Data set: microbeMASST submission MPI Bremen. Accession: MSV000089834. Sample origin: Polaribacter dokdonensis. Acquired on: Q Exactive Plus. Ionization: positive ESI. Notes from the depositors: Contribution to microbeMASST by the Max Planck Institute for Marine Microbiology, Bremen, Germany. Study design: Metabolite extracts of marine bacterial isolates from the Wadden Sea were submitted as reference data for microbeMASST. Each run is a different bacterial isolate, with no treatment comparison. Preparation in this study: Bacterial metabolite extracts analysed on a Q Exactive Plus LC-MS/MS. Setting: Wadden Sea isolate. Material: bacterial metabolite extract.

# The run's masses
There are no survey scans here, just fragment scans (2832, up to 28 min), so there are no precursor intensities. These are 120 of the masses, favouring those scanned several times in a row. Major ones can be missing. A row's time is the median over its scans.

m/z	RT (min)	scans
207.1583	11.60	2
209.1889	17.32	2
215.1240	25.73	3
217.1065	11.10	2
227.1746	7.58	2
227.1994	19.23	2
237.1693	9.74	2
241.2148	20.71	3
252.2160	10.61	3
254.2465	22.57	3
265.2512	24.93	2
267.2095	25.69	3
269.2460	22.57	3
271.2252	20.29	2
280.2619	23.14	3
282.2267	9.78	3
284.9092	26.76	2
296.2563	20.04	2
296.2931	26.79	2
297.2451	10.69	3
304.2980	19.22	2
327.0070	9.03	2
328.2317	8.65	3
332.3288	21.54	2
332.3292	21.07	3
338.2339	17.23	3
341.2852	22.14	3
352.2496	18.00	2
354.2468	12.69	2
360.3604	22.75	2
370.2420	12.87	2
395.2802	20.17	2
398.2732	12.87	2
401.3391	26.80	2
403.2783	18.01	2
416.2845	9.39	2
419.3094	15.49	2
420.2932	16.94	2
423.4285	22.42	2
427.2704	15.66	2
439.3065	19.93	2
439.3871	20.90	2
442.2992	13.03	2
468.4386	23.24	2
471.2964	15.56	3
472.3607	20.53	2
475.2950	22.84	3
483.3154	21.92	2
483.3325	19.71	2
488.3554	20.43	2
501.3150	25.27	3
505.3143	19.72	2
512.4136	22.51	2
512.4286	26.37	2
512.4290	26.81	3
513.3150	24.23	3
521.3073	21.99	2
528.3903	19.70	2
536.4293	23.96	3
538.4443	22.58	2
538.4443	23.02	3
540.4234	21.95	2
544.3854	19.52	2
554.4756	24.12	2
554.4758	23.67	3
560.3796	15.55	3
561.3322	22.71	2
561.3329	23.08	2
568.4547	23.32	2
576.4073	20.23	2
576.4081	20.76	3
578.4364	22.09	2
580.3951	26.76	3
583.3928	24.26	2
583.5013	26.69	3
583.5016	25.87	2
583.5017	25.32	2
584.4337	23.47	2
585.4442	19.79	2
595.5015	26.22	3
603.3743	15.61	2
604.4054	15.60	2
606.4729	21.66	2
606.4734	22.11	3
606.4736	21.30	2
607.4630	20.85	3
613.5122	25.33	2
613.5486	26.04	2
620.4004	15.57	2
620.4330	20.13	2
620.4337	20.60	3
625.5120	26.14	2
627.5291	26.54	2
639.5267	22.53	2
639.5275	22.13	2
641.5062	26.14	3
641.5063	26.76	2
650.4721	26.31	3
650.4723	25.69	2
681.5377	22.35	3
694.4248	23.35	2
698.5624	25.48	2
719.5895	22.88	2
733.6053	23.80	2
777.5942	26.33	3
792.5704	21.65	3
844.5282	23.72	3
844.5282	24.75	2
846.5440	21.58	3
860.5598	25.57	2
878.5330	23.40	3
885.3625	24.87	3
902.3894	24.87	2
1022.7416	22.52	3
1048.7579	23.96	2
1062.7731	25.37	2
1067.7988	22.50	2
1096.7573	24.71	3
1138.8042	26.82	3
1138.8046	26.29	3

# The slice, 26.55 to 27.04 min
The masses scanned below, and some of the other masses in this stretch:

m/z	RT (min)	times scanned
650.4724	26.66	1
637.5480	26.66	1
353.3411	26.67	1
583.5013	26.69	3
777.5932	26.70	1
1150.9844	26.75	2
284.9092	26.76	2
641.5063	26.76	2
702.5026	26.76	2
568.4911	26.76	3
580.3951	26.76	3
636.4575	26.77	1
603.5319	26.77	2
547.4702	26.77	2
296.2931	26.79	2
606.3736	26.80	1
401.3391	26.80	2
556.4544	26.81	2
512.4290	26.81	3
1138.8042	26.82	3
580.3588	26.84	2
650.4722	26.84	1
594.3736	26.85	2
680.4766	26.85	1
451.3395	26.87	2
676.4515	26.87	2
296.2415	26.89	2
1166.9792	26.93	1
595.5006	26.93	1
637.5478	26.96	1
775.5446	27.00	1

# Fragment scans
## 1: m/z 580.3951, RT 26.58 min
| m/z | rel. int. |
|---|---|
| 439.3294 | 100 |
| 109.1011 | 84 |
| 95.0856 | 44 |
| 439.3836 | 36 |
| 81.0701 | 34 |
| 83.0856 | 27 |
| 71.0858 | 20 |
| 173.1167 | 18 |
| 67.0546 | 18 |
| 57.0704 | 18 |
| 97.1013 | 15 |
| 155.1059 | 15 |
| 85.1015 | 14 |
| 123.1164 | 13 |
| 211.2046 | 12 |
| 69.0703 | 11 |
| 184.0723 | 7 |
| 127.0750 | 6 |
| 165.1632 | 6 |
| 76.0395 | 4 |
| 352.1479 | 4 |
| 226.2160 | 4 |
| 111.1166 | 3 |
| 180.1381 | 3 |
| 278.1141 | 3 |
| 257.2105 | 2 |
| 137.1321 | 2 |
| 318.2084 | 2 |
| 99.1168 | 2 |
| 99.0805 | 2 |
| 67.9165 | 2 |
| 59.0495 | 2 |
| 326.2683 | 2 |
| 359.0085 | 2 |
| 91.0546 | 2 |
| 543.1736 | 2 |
Composition C29H59NO8P+; not identified further. Estimated probability 0.94.
Peak formulas, by exact mass:
  439.3294 = C25H45NO5+•
  211.2046 = C14H27O+
  184.0723 = C5H15NO4P+
  173.1167 = C9H17O3+
  165.1632 = C12H21+
  155.1059 = C9H15O2+
  127.0750 = C7H11O2+
  123.1164 = C9H15+
  109.1011 = C8H13+
  97.1013 = C7H13+
  95.0856 = C7H11+
  85.1015 = C6H13+
  83.0856 = C6H11+
  81.0701 = C6H9+
  71.0858 = C5H11+
  69.0703 = C5H9+
  67.0546 = C5H7+
  57.0704 = C4H9+

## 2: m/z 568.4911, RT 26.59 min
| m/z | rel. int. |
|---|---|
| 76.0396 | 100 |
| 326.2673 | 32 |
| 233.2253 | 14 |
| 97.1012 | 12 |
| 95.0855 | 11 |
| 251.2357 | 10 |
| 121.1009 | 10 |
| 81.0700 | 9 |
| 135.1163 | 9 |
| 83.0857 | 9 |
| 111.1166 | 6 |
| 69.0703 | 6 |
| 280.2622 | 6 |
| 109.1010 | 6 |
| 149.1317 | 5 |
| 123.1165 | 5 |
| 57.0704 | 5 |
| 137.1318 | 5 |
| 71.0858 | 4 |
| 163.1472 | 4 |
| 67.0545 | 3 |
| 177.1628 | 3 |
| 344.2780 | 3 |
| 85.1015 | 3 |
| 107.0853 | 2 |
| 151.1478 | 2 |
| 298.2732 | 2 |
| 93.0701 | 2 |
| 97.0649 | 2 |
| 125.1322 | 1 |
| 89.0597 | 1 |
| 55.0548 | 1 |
[M+H]+ of C34H65NO5; a weak lead is CC(C)CCCCCCCCCCCC(=O)OC(CCCCCCCCCCCC(C)C)CC(=O)NCC(=O)O or something close to it. Estimated probability 0.52.
Possible structures for C34H65NO5 [M+H]+ (probability):
  CC(C)CCCCCCCCCCCC(=O)OC(CCCCCCCCCCCC(C)C)CC(=O)NCC(=O)O: 0.30
  other: 0.70
Peak formulas, by exact mass:
  280.2622 = C18H34NO+
  251.2357 = C17H31O+
  233.2253 = C17H29+
  149.1317 = C11H17+
  137.1318 = C10H17+
  135.1163 = C10H15+
  123.1165 = C9H15+
  121.1009 = C9H13+
  111.1166 = C8H15+
  109.1010 = C8H13+
  97.1012 = C7H13+
  95.0855 = C7H11+
  83.0857 = C6H11+
  81.0700 = C6H9+
  76.0396 = C2H6NO2+
  71.0858 = C5H11+
  69.0703 = C5H9+
  57.0704 = C4H9+

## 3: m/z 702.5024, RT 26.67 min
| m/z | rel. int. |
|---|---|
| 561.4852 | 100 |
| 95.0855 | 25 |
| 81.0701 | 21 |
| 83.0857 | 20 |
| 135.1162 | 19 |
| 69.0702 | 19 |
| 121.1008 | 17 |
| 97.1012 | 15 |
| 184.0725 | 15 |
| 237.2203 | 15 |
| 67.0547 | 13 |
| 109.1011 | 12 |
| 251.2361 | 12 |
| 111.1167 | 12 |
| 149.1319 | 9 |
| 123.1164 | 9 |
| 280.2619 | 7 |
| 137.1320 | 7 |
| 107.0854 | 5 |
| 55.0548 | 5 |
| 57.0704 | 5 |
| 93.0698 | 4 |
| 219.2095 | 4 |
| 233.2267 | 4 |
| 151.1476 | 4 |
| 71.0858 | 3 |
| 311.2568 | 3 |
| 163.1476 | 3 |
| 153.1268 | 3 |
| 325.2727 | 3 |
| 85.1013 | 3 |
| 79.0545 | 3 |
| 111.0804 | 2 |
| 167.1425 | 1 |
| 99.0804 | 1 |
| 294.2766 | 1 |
Composition C38H73NO8P+; not identified further. Estimated probability 1.00.
Peak formulas, by exact mass:
  561.4852 = C36H65O4+
  251.2361 = C17H31O+
  237.2203 = C16H29O+
  184.0725 = C5H15NO4P+
  149.1319 = C11H17+
  137.1320 = C10H17+
  135.1162 = C10H15+
  123.1164 = C9H15+
  121.1008 = C9H13+
  111.1167 = C8H15+
  109.1011 = C8H13+
  107.0854 = C8H11+
  97.1012 = C7H13+
  95.0855 = C7H11+
  93.0698 = C7H9+
  83.0857 = C6H11+
  81.0701 = C6H9+
  69.0702 = C5H9+
  67.0547 = C5H7+
  57.0704 = C4H9+
  55.0548 = C4H7+

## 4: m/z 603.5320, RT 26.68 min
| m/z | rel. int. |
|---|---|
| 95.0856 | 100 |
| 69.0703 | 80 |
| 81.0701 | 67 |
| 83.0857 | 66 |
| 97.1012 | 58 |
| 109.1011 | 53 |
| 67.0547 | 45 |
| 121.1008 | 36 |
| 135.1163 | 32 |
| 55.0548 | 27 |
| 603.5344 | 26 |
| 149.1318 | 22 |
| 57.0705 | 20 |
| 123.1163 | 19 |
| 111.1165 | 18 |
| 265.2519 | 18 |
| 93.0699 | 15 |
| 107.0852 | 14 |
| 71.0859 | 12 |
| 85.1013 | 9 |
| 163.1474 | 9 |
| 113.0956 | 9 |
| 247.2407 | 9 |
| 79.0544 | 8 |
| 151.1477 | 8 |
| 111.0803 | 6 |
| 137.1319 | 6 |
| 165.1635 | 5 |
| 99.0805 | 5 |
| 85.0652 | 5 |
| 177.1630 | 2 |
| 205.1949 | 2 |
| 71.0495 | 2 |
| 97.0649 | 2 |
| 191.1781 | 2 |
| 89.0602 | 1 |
C39H71O4+; most likely C39H72O5 as [M+H-H2O]+. No structure assigned. Estimated probability 0.95.
Peak formulas, by exact mass:
  603.5344 = precursor
  265.2519 = C18H33O+
  165.1635 = C12H21+
  163.1474 = C12H19+
  151.1477 = C11H19+
  149.1318 = C11H17+
  137.1319 = C10H17+
  135.1163 = C10H15+
  123.1163 = C9H15+
  121.1008 = C9H13+
  113.0956 = C7H13O+
  111.1165 = C8H15+
  111.0803 = C7H11O+
  109.1011 = C8H13+
  107.0852 = C8H11+
  99.0805 = C6H11O+
  97.1012 = C7H13+
  95.0856 = C7H11+
  93.0699 = C7H9+
  85.1013 = C6H13+
  85.0652 = C5H9O+
  83.0857 = C6H11+
  81.0701 = C6H9+
  79.0544 = C6H7+
  71.0859 = C5H11+
  69.0703 = C5H9+
  67.0547 = C5H7+
  57.0705 = C4H9+
  55.0548 = C4H7+

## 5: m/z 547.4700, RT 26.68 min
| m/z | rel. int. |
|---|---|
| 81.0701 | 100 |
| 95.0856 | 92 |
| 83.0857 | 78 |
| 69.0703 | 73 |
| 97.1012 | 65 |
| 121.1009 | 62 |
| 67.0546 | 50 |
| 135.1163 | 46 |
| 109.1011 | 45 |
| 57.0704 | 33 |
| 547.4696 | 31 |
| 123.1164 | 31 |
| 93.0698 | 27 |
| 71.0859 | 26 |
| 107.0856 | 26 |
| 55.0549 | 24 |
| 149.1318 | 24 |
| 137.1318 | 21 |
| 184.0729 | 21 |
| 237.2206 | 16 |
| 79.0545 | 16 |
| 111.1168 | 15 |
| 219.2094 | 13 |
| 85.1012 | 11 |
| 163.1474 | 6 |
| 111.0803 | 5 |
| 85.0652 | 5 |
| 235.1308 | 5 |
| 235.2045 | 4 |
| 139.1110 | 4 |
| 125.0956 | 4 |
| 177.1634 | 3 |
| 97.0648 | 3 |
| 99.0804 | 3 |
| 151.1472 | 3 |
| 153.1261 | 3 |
C35H63O4+; most likely C35H64O5 as [M+H-H2O]+. No structure assigned. Estimated probability 0.95.
Peak formulas, by exact mass:
  547.4696 = precursor
  237.2206 = C16H29O+
  163.1474 = C12H19+
  149.1318 = C11H17+
  137.1318 = C10H17+
  135.1163 = C10H15+
  123.1164 = C9H15+
  121.1009 = C9H13+
  111.1168 = C8H15+
  111.0803 = C7H11O+
  109.1011 = C8H13+
  107.0856 = C8H11+
  97.1012 = C7H13+
  95.0856 = C7H11+
  93.0698 = C7H9+
  85.1012 = C6H13+
  85.0652 = C5H9O+
  83.0857 = C6H11+
  81.0701 = C6H9+
  79.0545 = C6H7+
  71.0859 = C5H11+
  69.0703 = C5H9+
  67.0546 = C5H7+
  57.0704 = C4H9+
  55.0549 = C4H7+

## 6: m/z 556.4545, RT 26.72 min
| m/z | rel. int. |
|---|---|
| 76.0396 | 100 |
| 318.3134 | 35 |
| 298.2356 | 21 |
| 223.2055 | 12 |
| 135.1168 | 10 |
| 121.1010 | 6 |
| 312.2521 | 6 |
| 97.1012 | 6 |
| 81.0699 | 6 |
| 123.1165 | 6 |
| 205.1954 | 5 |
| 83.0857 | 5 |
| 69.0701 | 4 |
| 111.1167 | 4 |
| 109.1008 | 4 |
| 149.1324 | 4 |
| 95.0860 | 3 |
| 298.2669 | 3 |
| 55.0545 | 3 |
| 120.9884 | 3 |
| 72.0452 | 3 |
C32H62NO6+; most likely C32H61NO6 as [M+H]+. No structure assigned. Estimated probability 0.91. Class: Carboxylic acids and derivatives.
Possible structures for C32H61NO6 [M+H]+ (probability):
  CC(C)CCCCCCCCCC(O)CC(=O)OC(CCCCCCCCCC(C)C)CC(=O)NCC(=O)O (in silico): 0.11
  other: 0.89
Peak formulas, by exact mass:
  312.2521 = C18H34NO3+
  223.2055 = C15H27O+
  205.1954 = C15H25+
  135.1168 = C10H15+
  123.1165 = C9H15+
  121.1010 = C9H13+
  111.1167 = C8H15+
  97.1012 = C7H13+
  83.0857 = C6H11+
  81.0699 = C6H9+
  76.0396 = C2H6NO2+
  69.0701 = C5H9+

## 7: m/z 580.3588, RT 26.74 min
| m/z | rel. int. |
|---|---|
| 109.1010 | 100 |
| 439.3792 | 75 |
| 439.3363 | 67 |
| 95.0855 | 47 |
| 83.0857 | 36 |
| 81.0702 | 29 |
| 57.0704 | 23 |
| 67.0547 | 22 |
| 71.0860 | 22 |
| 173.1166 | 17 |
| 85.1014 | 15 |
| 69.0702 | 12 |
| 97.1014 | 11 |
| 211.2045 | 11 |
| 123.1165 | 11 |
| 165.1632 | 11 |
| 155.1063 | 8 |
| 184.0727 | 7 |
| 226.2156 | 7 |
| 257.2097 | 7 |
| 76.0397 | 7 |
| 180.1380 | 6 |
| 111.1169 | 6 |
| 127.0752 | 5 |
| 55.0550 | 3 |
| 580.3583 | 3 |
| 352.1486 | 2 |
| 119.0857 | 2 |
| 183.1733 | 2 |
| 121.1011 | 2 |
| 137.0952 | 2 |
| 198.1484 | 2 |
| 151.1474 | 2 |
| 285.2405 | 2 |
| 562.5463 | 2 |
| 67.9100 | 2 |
Composition C28H55NO9P+; not identified further. Estimated probability 1.00.
Peak formulas, by exact mass:
  580.3583 = precursor
  439.3792 = C27H51O4+
  226.2156 = C14H28NO+
  211.2045 = C14H27O+
  184.0727 = C5H15NO4P+
  180.1380 = C11H18NO+
  173.1166 = C9H17O3+
  165.1632 = C12H21+
  155.1063 = C9H15O2+
  127.0752 = C7H11O2+
  123.1165 = C9H15+
  111.1169 = C8H15+
  109.1010 = C8H13+
  97.1014 = C7H13+
  95.0855 = C7H11+
  85.1014 = C6H13+
  83.0857 = C6H11+
  81.0702 = C6H9+
  76.0397 = C2H6NO2+
  71.0860 = C5H11+
  69.0702 = C5H9+
  67.0547 = C5H7+
  57.0704 = C4H9+

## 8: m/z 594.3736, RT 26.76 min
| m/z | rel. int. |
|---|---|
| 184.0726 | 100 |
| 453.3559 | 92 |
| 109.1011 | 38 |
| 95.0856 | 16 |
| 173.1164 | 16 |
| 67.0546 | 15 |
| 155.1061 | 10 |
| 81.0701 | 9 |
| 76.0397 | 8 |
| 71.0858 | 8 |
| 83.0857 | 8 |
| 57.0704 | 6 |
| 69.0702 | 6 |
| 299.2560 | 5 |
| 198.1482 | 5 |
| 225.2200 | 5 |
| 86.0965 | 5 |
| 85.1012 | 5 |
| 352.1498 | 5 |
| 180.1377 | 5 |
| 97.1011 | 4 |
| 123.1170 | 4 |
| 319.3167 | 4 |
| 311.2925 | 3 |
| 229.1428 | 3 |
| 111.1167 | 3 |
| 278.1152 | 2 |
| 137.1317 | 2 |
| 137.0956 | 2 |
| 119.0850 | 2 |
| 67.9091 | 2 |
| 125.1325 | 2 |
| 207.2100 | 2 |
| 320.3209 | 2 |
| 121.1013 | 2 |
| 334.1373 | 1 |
Composition C29H57NO9P+; not identified further. Estimated probability 1.00.
Peak formulas, by exact mass:
  453.3559 = C27H49O5+
  198.1482 = C11H20NO2+
  184.0726 = C5H15NO4P+
  180.1377 = C11H18NO+
  173.1164 = C9H17O3+
  155.1061 = C9H15O2+
  123.1170 = C9H15+
  109.1011 = C8H13+
  97.1011 = C7H13+
  95.0856 = C7H11+
  86.0965 = C5H12N+
  85.1012 = C6H13+
  83.0857 = C6H11+
  81.0701 = C6H9+
  76.0397 = C2H6NO2+
  71.0858 = C5H11+
  69.0702 = C5H9+
  67.0546 = C5H7+
  57.0704 = C4H9+

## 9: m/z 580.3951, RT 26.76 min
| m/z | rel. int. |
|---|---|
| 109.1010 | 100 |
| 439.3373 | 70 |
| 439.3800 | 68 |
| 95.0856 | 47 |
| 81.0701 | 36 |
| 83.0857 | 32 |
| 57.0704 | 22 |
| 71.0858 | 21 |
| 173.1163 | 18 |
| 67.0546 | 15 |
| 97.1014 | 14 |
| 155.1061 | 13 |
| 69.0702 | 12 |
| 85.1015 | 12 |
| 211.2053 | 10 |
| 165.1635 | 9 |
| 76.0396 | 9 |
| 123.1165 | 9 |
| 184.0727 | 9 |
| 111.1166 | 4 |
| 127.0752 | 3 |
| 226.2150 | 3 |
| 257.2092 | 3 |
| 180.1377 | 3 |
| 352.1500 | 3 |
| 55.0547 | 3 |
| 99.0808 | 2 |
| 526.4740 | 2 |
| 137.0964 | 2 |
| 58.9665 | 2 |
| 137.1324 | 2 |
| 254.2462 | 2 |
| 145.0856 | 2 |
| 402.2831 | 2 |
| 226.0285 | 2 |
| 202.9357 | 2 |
Composition C29H59NO8P+; not identified further. Estimated probability 0.94.
Peak formulas, by exact mass:
  211.2053 = C14H27O+
  184.0727 = C5H15NO4P+
  173.1163 = C9H17O3+
  165.1635 = C12H21+
  155.1061 = C9H15O2+
  123.1165 = C9H15+
  109.1010 = C8H13+
  97.1014 = C7H13+
  95.0856 = C7H11+
  85.1015 = C6H13+
  83.0857 = C6H11+
  81.0701 = C6H9+
  76.0396 = C2H6NO2+
  71.0858 = C5H11+
  69.0702 = C5H9+
  67.0546 = C5H7+
  57.0704 = C4H9+

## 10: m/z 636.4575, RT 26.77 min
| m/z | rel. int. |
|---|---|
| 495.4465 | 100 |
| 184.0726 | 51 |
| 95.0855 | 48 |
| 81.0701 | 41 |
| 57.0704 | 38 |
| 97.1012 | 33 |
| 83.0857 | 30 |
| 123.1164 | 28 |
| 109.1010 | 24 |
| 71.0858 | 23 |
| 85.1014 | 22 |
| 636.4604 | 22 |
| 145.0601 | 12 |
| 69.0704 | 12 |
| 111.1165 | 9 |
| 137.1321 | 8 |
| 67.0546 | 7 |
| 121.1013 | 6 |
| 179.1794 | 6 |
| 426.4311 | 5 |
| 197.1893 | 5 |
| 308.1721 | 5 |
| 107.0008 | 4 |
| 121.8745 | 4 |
Fragments are those of a phosphatidylcholine. Mass fits PC 25:0, C33H66NO8P, as [M+H]+.
Peak formulas, by exact mass:
  636.4604 = precursor
  426.4311 = C27H56NO2+
  197.1893 = C13H25O+
  184.0726 = C5H15NO4P+
  179.1794 = C13H23+
  137.1321 = C10H17+
  123.1164 = C9H15+
  121.1013 = C9H13+
  111.1165 = C8H15+
  109.1010 = C8H13+
  97.1012 = C7H13+
  95.0855 = C7H11+
  85.1014 = C6H13+
  83.0857 = C6H11+
  81.0701 = C6H9+
  71.0858 = C5H11+
  69.0704 = C5H9+
  67.0546 = C5H7+
  57.0704 = C4H9+

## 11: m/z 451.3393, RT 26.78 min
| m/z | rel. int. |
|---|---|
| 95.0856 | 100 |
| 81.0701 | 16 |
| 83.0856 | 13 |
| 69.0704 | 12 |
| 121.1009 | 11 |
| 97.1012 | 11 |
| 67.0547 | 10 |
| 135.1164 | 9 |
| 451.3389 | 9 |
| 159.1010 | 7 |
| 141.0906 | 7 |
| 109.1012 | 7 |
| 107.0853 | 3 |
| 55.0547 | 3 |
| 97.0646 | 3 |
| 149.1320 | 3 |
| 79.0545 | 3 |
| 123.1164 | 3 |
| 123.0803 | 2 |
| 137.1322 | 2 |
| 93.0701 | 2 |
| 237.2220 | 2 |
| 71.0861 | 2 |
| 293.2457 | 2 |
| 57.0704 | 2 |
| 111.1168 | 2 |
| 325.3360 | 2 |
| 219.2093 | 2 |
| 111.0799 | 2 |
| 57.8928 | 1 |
Composition C27H47O5+; not identified further. Estimated probability 0.96.
Peak formulas, by exact mass:
  451.3389 = precursor
  159.1010 = C8H15O3+
  141.0906 = C8H13O2+
  135.1164 = C10H15+
  121.1009 = C9H13+
  109.1012 = C8H13+
  97.1012 = C7H13+
  95.0856 = C7H11+
  83.0856 = C6H11+
  81.0701 = C6H9+
  69.0704 = C5H9+
  67.0547 = C5H7+

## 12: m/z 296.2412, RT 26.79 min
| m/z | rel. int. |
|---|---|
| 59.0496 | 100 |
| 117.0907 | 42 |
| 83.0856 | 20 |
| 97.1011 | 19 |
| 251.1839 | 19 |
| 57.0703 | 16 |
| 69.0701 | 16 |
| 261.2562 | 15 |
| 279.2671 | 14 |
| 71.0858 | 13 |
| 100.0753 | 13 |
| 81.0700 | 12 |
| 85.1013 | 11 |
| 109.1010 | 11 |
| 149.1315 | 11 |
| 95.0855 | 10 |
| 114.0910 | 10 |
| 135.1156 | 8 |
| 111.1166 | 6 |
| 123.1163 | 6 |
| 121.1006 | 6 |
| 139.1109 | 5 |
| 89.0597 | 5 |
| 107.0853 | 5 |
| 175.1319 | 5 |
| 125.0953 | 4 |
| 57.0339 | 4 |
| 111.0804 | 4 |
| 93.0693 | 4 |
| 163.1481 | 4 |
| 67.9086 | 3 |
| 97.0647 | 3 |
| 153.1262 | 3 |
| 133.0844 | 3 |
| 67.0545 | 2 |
C14H34NO5+; most likely C14H30O5 as [M+NH4]+. No structure assigned. Estimated probability 0.96.
Peak formulas, by exact mass:
  149.1315 = C11H17+
  139.1109 = C9H15O+
  125.0953 = C8H13O+
  123.1163 = C9H15+
  121.1006 = C9H13+
  117.0907 = C6H13O2+
  111.1166 = C8H15+
  109.1010 = C8H13+
  107.0853 = C8H11+
  97.1011 = C7H13+
  95.0855 = C7H11+
  89.0597 = C4H9O2+
  85.1013 = C6H13+
  83.0856 = C6H11+
  81.0700 = C6H9+
  71.0858 = C5H11+
  69.0701 = C5H9+
  59.0496 = C3H7O+
  57.0703 = C4H9+

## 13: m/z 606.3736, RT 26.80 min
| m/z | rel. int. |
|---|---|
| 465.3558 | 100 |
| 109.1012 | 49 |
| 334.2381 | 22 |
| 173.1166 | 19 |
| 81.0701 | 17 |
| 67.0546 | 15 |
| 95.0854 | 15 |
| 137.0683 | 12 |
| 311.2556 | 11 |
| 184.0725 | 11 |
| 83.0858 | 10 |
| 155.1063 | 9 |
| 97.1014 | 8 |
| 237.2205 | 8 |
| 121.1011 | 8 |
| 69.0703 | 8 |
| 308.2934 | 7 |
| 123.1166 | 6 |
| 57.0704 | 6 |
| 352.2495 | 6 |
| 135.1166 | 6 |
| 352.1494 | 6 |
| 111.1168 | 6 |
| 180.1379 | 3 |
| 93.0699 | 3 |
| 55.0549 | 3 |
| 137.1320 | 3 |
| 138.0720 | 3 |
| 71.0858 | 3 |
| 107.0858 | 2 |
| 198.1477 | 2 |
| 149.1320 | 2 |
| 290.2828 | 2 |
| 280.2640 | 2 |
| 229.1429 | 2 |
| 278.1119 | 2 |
Tentative composition C30H57NO9P+. Estimated probability 0.78.
Peak formulas, by exact mass:
  465.3558 = C28H49O5+
  334.2381 = C20H32NO3+
  308.2934 = C20H38NO+
  237.2205 = C16H29O+
  184.0725 = C5H15NO4P+
  173.1166 = C9H17O3+
  155.1063 = C9H15O2+
  135.1166 = C10H15+
  123.1166 = C9H15+
  121.1011 = C9H13+
  111.1168 = C8H15+
  109.1012 = C8H13+
  97.1014 = C7H13+
  95.0854 = C7H11+
  83.0858 = C6H11+
  81.0701 = C6H9+
  69.0703 = C5H9+
  67.0546 = C5H7+
  57.0704 = C4H9+

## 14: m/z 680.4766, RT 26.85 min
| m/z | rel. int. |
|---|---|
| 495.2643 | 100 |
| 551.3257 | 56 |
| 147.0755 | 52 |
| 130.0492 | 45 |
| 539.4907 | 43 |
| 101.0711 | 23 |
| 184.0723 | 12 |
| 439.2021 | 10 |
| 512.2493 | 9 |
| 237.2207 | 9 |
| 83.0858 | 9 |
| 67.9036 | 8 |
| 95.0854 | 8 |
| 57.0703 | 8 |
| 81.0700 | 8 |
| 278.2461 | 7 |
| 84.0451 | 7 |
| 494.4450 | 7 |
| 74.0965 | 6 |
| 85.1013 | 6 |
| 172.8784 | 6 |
Composition C42H67NO4P+; not identified further. Another ion of the same compound would help confirm this. Estimated probability 0.90.
Peak formulas, by exact mass:
  551.3257 = C34H48O4P+
  495.2643 = C30H40O4P+
  439.2021 = C26H32O4P+
  237.2207 = C16H29O+
  184.0723 = C5H15NO4P+
  95.0854 = C7H11+
  85.1013 = C6H13+
  83.0858 = C6H11+
  81.0700 = C6H9+
  57.0703 = C4H9+

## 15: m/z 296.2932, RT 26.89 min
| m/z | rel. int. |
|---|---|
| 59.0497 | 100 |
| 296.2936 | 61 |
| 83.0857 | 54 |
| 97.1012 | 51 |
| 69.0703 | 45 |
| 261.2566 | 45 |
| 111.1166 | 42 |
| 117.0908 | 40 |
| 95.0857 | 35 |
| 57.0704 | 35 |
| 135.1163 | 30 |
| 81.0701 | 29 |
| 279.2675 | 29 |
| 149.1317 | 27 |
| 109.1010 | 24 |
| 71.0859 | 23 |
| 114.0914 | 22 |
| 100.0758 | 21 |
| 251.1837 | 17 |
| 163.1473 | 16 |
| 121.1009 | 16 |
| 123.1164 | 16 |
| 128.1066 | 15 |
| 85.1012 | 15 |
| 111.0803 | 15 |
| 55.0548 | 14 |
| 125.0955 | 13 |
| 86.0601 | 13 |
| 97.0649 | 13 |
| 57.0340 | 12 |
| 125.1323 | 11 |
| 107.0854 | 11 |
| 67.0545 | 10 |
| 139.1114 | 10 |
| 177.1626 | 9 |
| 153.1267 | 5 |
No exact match. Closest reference: FA 22:1 amide ([M+H]+ 338.3417), shifted by -42.0470 (-C3H6). That gives C19H37NO ([M+H]+). Likely change: C3H6 fewer (shorter chain). The link is tentative.
Peak formulas, by exact mass:
  296.2936 = precursor
  279.2675 = C19H35O+ (NH3 lost)
  261.2566 = C19H33+ (H2O + NH3 lost)
  149.1317 = C11H17+
  139.1114 = C9H15O+
  135.1163 = C10H15+
  128.1066 = C7H14NO+
  125.1323 = C9H17+
  125.0955 = C8H13O+
  123.1164 = C9H15+
  121.1009 = C9H13+
  114.0914 = C6H12NO+
  111.1166 = C8H15+
  111.0803 = C7H11O+
  109.1010 = C8H13+
  107.0854 = C8H11+
  100.0758 = C5H10NO+
  97.1012 = C7H13+
  97.0649 = C6H9O+
  95.0857 = C7H11+
  86.0601 = C4H8NO+
  85.1012 = C6H13+
  83.0857 = C6H11+
  81.0701 = C6H9+
  71.0859 = C5H11+
  69.0703 = C5H9+
  67.0545 = C5H7+
  57.0704 = C4H9+
  55.0548 = C4H7+

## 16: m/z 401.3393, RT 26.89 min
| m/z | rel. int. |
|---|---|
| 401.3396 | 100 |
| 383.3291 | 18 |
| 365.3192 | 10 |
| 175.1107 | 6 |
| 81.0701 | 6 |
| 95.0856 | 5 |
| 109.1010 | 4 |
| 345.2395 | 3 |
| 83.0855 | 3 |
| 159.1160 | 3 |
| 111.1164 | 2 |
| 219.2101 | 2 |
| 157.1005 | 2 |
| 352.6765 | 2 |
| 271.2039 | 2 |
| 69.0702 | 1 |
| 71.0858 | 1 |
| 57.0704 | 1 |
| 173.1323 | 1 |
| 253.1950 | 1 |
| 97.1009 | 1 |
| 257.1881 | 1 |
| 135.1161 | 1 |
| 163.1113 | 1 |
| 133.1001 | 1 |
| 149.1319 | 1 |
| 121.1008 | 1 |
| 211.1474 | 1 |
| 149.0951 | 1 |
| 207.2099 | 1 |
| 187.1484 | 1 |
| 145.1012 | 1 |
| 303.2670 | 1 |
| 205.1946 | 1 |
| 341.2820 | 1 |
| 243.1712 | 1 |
Likely 7-Oxocholesterol, CC(C)CCCC(C)C1CCC2C3C(=O)C=C4CC(O)CCC4(C)C3CCC12C or a close isomer (C27H44O2, [M+H]+). Estimated probability 0.74. Class: Steroids and steroid derivatives.
Possible structures for C27H44O2 [M+H]+ (probability):
  7-Oxocholesterol, CC(C)CCCC(C)C1CCC2C3C(=O)C=C4CC(O)CCC4(C)C3CCC12C: 0.34
  CC(C)CCCC(C)C1CCC2C3C(=O)C4OC45CCCCC5(C)C3CCC12C: 0.06
  CC(C)CCCC(C)C1CCC2C3C(C=O)=C4CC(O)CCC4(C)C3CCC12C: 0.04
  CC(C)CCCC(C)C1CCC2C3C(=O)C=C4CCCC(O)C4(C)C3CCC12C: 0.04
  CC(C)CCCC(C)C1CCC2C3=C(CCC21C)C1(C)CCC(O)CC1C(=O)C3 (in silico): 0.03
  other: 0.49
Peak formulas, by exact mass:
  401.3396 = precursor
  383.3291 = C27H43O+ (H2O lost)
  365.3192 = C27H41+ (2 H2O lost)
  303.2670 = C21H35O+ (C6H10O lost)
  219.2101 = C16H27+
  211.1474 = C16H19+
  207.2099 = C15H27+
  205.1946 = C15H25+
  187.1484 = C14H19+
  175.1107 = C12H15O+
  173.1323 = C13H17+
  163.1113 = C11H15O+
  159.1160 = C12H15+
  157.1005 = C12H13+
  149.1319 = C11H17+
  149.0951 = C10H13O+
  145.1012 = C11H13+
  135.1161 = C10H15+
  133.1001 = C10H13+
  121.1008 = C9H13+
  111.1164 = C8H15+
  109.1010 = C8H13+
  97.1009 = C7H13+
  95.0856 = C7H11+
  83.0855 = C6H11+
  81.0701 = C6H9+
  71.0858 = C5H11+
  69.0702 = C5H9+
  57.0704 = C4H9+

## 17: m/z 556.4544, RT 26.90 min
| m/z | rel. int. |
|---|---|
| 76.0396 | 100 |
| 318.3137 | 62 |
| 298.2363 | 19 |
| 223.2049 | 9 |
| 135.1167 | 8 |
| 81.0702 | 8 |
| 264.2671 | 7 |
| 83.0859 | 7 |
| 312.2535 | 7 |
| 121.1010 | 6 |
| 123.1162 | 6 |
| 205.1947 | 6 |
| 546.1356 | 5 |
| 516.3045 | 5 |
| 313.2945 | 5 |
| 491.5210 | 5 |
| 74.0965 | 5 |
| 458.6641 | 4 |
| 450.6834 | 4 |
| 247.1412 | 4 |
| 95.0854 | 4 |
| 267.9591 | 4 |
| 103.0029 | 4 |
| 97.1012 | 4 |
C32H62NO6+; most likely C32H61NO6 as [M+H]+. No structure assigned. Estimated probability 0.90. Class: Carboxylic acids and derivatives.
Possible structures for C32H61NO6 [M+H]+ (probability):
  CC(C)CCCCCCCCCC(O)CC(=O)OC(CCCCCCCCCC(C)C)CC(=O)NCC(=O)O (in silico): 0.11
  other: 0.89
Peak formulas, by exact mass:
  312.2535 = C18H34NO3+
  298.2363 = C17H32NO3+
  223.2049 = C15H27O+
  205.1947 = C15H25+
  135.1167 = C10H15+
  123.1162 = C9H15+
  121.1010 = C9H13+
  95.0854 = C7H11+
  83.0859 = C6H11+
  81.0702 = C6H9+
  76.0396 = C2H6NO2+
  74.0965 = C4H12N+

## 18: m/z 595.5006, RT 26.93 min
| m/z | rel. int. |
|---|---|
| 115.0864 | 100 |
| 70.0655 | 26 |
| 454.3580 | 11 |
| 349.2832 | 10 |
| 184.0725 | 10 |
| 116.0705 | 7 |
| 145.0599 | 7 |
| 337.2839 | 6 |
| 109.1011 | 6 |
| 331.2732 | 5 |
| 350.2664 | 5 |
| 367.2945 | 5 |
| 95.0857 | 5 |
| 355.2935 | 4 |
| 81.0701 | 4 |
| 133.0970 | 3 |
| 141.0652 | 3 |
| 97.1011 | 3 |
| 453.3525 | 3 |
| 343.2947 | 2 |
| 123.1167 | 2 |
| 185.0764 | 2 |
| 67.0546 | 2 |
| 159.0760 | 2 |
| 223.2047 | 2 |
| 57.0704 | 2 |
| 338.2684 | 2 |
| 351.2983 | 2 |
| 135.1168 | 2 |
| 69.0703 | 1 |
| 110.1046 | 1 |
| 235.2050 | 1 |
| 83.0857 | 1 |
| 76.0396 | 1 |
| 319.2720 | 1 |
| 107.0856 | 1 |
C35H67N2O5+; most likely C35H66N2O5 as [M+H]+. No structure assigned. Estimated probability 0.99.
Possible structures for C35H66N2O5 [M+H]+ (probability):
  CCCCCCC=CC(CCCCCCC(=O)NC(CCCN)C(=O)O)OC(=O)CCCCCCCCCCCCC: 0.19
  CCCCCC=CCCCCCCCC(=O)OC(CCCCCCC)CCCCCCC(=O)NC(CCCN)C(=O)O: 0.12
  other: 0.69
Peak formulas, by exact mass:
  367.2945 = C21H39N2O3+
  349.2832 = C21H37N2O2+
  337.2839 = C20H37N2O2+
  145.0599 = C5H9N2O3+
  116.0705 = C5H10NO2+
  115.0864 = C5H11N2O+
  109.1011 = C8H13+
  95.0857 = C7H11+
  70.0655 = C4H8N+

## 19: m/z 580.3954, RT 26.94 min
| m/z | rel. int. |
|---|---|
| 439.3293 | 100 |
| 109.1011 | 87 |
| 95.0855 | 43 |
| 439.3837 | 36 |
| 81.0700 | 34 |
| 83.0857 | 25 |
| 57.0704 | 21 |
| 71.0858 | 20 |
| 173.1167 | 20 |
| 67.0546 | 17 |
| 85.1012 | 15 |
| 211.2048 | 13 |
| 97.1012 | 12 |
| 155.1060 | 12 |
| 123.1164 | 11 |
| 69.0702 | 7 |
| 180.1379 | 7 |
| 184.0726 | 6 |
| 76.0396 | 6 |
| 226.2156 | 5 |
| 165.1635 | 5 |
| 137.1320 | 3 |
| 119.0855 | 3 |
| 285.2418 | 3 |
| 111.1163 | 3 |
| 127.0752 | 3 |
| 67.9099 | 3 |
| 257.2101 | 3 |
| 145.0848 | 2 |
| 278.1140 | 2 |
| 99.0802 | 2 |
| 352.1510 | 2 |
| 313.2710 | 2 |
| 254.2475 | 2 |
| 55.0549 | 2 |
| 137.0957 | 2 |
Composition C29H59NO8P+; not identified further. Estimated probability 0.94.
Peak formulas, by exact mass:
  439.3293 = C25H45NO5+•
  226.2156 = C14H28NO+
  211.2048 = C14H27O+
  184.0726 = C5H15NO4P+
  180.1379 = C11H18NO+
  173.1167 = C9H17O3+
  165.1635 = C12H21+
  155.1060 = C9H15O2+
  123.1164 = C9H15+
  109.1011 = C8H13+
  97.1012 = C7H13+
  95.0855 = C7H11+
  85.1012 = C6H13+
  83.0857 = C6H11+
  81.0700 = C6H9+
  76.0396 = C2H6NO2+
  71.0858 = C5H11+
  69.0702 = C5H9+
  67.0546 = C5H7+
  57.0704 = C4H9+

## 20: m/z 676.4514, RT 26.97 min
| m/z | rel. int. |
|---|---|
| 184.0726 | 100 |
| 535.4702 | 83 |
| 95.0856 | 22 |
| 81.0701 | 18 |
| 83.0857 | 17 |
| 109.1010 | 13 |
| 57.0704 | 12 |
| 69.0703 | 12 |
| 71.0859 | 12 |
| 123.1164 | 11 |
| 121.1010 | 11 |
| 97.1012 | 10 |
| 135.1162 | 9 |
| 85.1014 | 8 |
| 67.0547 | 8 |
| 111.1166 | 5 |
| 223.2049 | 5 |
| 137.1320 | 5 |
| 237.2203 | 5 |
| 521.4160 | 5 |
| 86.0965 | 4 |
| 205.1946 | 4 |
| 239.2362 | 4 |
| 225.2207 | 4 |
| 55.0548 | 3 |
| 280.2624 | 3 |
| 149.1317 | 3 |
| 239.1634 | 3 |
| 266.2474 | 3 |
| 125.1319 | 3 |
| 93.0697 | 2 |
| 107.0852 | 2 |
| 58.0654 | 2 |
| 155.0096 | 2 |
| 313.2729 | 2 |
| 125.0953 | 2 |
Tentative composition C35H67NO9P+. Another ion of the same compound would help confirm this. Estimated probability 0.50.
Peak formulas, by exact mass:
  535.4702 = C34H63O4+
  237.2203 = C16H29O+
  223.2049 = C15H27O+
  205.1946 = C15H25+
  184.0726 = C5H15NO4P+
  137.1320 = C10H17+
  135.1162 = C10H15+
  123.1164 = C9H15+
  121.1010 = C9H13+
  111.1166 = C8H15+
  109.1010 = C8H13+
  97.1012 = C7H13+
  95.0856 = C7H11+
  86.0965 = C5H12N+
  85.1014 = C6H13+
  83.0857 = C6H11+
  81.0701 = C6H9+
  71.0859 = C5H11+
  69.0703 = C5H9+
  67.0547 = C5H7+
  57.0704 = C4H9+

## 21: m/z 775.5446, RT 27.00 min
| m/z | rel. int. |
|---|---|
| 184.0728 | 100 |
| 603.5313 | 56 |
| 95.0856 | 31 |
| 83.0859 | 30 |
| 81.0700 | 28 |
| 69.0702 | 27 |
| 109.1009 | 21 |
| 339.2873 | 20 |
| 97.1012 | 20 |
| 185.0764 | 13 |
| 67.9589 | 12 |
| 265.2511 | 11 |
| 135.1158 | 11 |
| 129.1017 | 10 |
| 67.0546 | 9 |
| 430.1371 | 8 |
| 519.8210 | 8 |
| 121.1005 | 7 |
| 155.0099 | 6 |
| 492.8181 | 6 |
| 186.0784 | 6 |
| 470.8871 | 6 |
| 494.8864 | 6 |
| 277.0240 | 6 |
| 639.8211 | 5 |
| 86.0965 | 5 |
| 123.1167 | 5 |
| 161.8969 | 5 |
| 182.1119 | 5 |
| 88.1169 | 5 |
By mass alone: 123.1167 C9H15+, 121.1005 C9H13+, 109.1009 C8H13+, 97.1012 C7H13+, 95.0856 C7H11+, 86.0965 C5H12N+, 83.0859 C6H11+, 81.0700 C6H9+, 69.0702 C5H9+, 67.0546 C5H7+.

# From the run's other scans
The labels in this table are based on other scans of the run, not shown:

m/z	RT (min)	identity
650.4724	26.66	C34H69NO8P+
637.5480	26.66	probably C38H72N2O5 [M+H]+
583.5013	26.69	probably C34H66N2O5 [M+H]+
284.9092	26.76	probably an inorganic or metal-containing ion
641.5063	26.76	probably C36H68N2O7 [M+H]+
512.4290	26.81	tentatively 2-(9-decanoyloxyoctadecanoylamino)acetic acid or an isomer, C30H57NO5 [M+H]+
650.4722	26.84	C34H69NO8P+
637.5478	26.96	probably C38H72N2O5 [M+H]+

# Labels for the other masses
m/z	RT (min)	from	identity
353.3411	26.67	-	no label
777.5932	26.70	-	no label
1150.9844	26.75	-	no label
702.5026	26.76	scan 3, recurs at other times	C38H73NO8P+ (perhaps background, or a peak's tail)
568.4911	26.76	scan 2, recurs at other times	tentatively CC(C)CCCCCCCCCCCC(=O)OC(CCCCCCCCCCCC(C)C)CC(=O)NCC(=O)O or an isomer, C34H65NO5 [M+H]+ (perhaps background, or a peak's tail)
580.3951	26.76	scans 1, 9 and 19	C29H59NO8P+
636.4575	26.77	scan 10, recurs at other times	PC 25:0, C33H66NO8P [M+H]+ (perhaps background, or a peak's tail)
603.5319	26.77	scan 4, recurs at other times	probably C39H72O5 [M+H-H2O]+ (perhaps background, or a peak's tail)
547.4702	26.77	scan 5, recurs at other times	probably C35H64O5 [M+H-H2O]+ (perhaps background, or a peak's tail)
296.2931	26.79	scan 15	probably C19H37NO [M+H]+
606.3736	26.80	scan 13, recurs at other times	tentatively C30H57NO9P+ (perhaps background, or a peak's tail)
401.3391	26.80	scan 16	likely 7-Oxocholesterol or an isomer, C27H44O2 [M+H]+
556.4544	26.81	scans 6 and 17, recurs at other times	probably C32H61NO6 [M+H]+ (perhaps background, or a peak's tail)
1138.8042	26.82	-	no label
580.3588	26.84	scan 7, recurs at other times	C28H55NO9P+ (perhaps background, or a peak's tail)
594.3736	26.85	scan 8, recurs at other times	C29H57NO9P+ (perhaps background, or a peak's tail)
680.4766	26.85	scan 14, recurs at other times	probably C42H67NO4P+ (perhaps background, or a peak's tail)
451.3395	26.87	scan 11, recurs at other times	C27H47O5+ (perhaps background, or a peak's tail)
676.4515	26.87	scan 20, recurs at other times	tentatively C35H67NO9P+ (perhaps background, or a peak's tail)
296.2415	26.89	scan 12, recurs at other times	probably C14H30O5 [M+NH4]+ (perhaps background, or a peak's tail)
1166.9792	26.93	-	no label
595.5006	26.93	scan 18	probably C35H66N2O5 [M+H]+
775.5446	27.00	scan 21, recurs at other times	no label (perhaps background, or a peak's tail)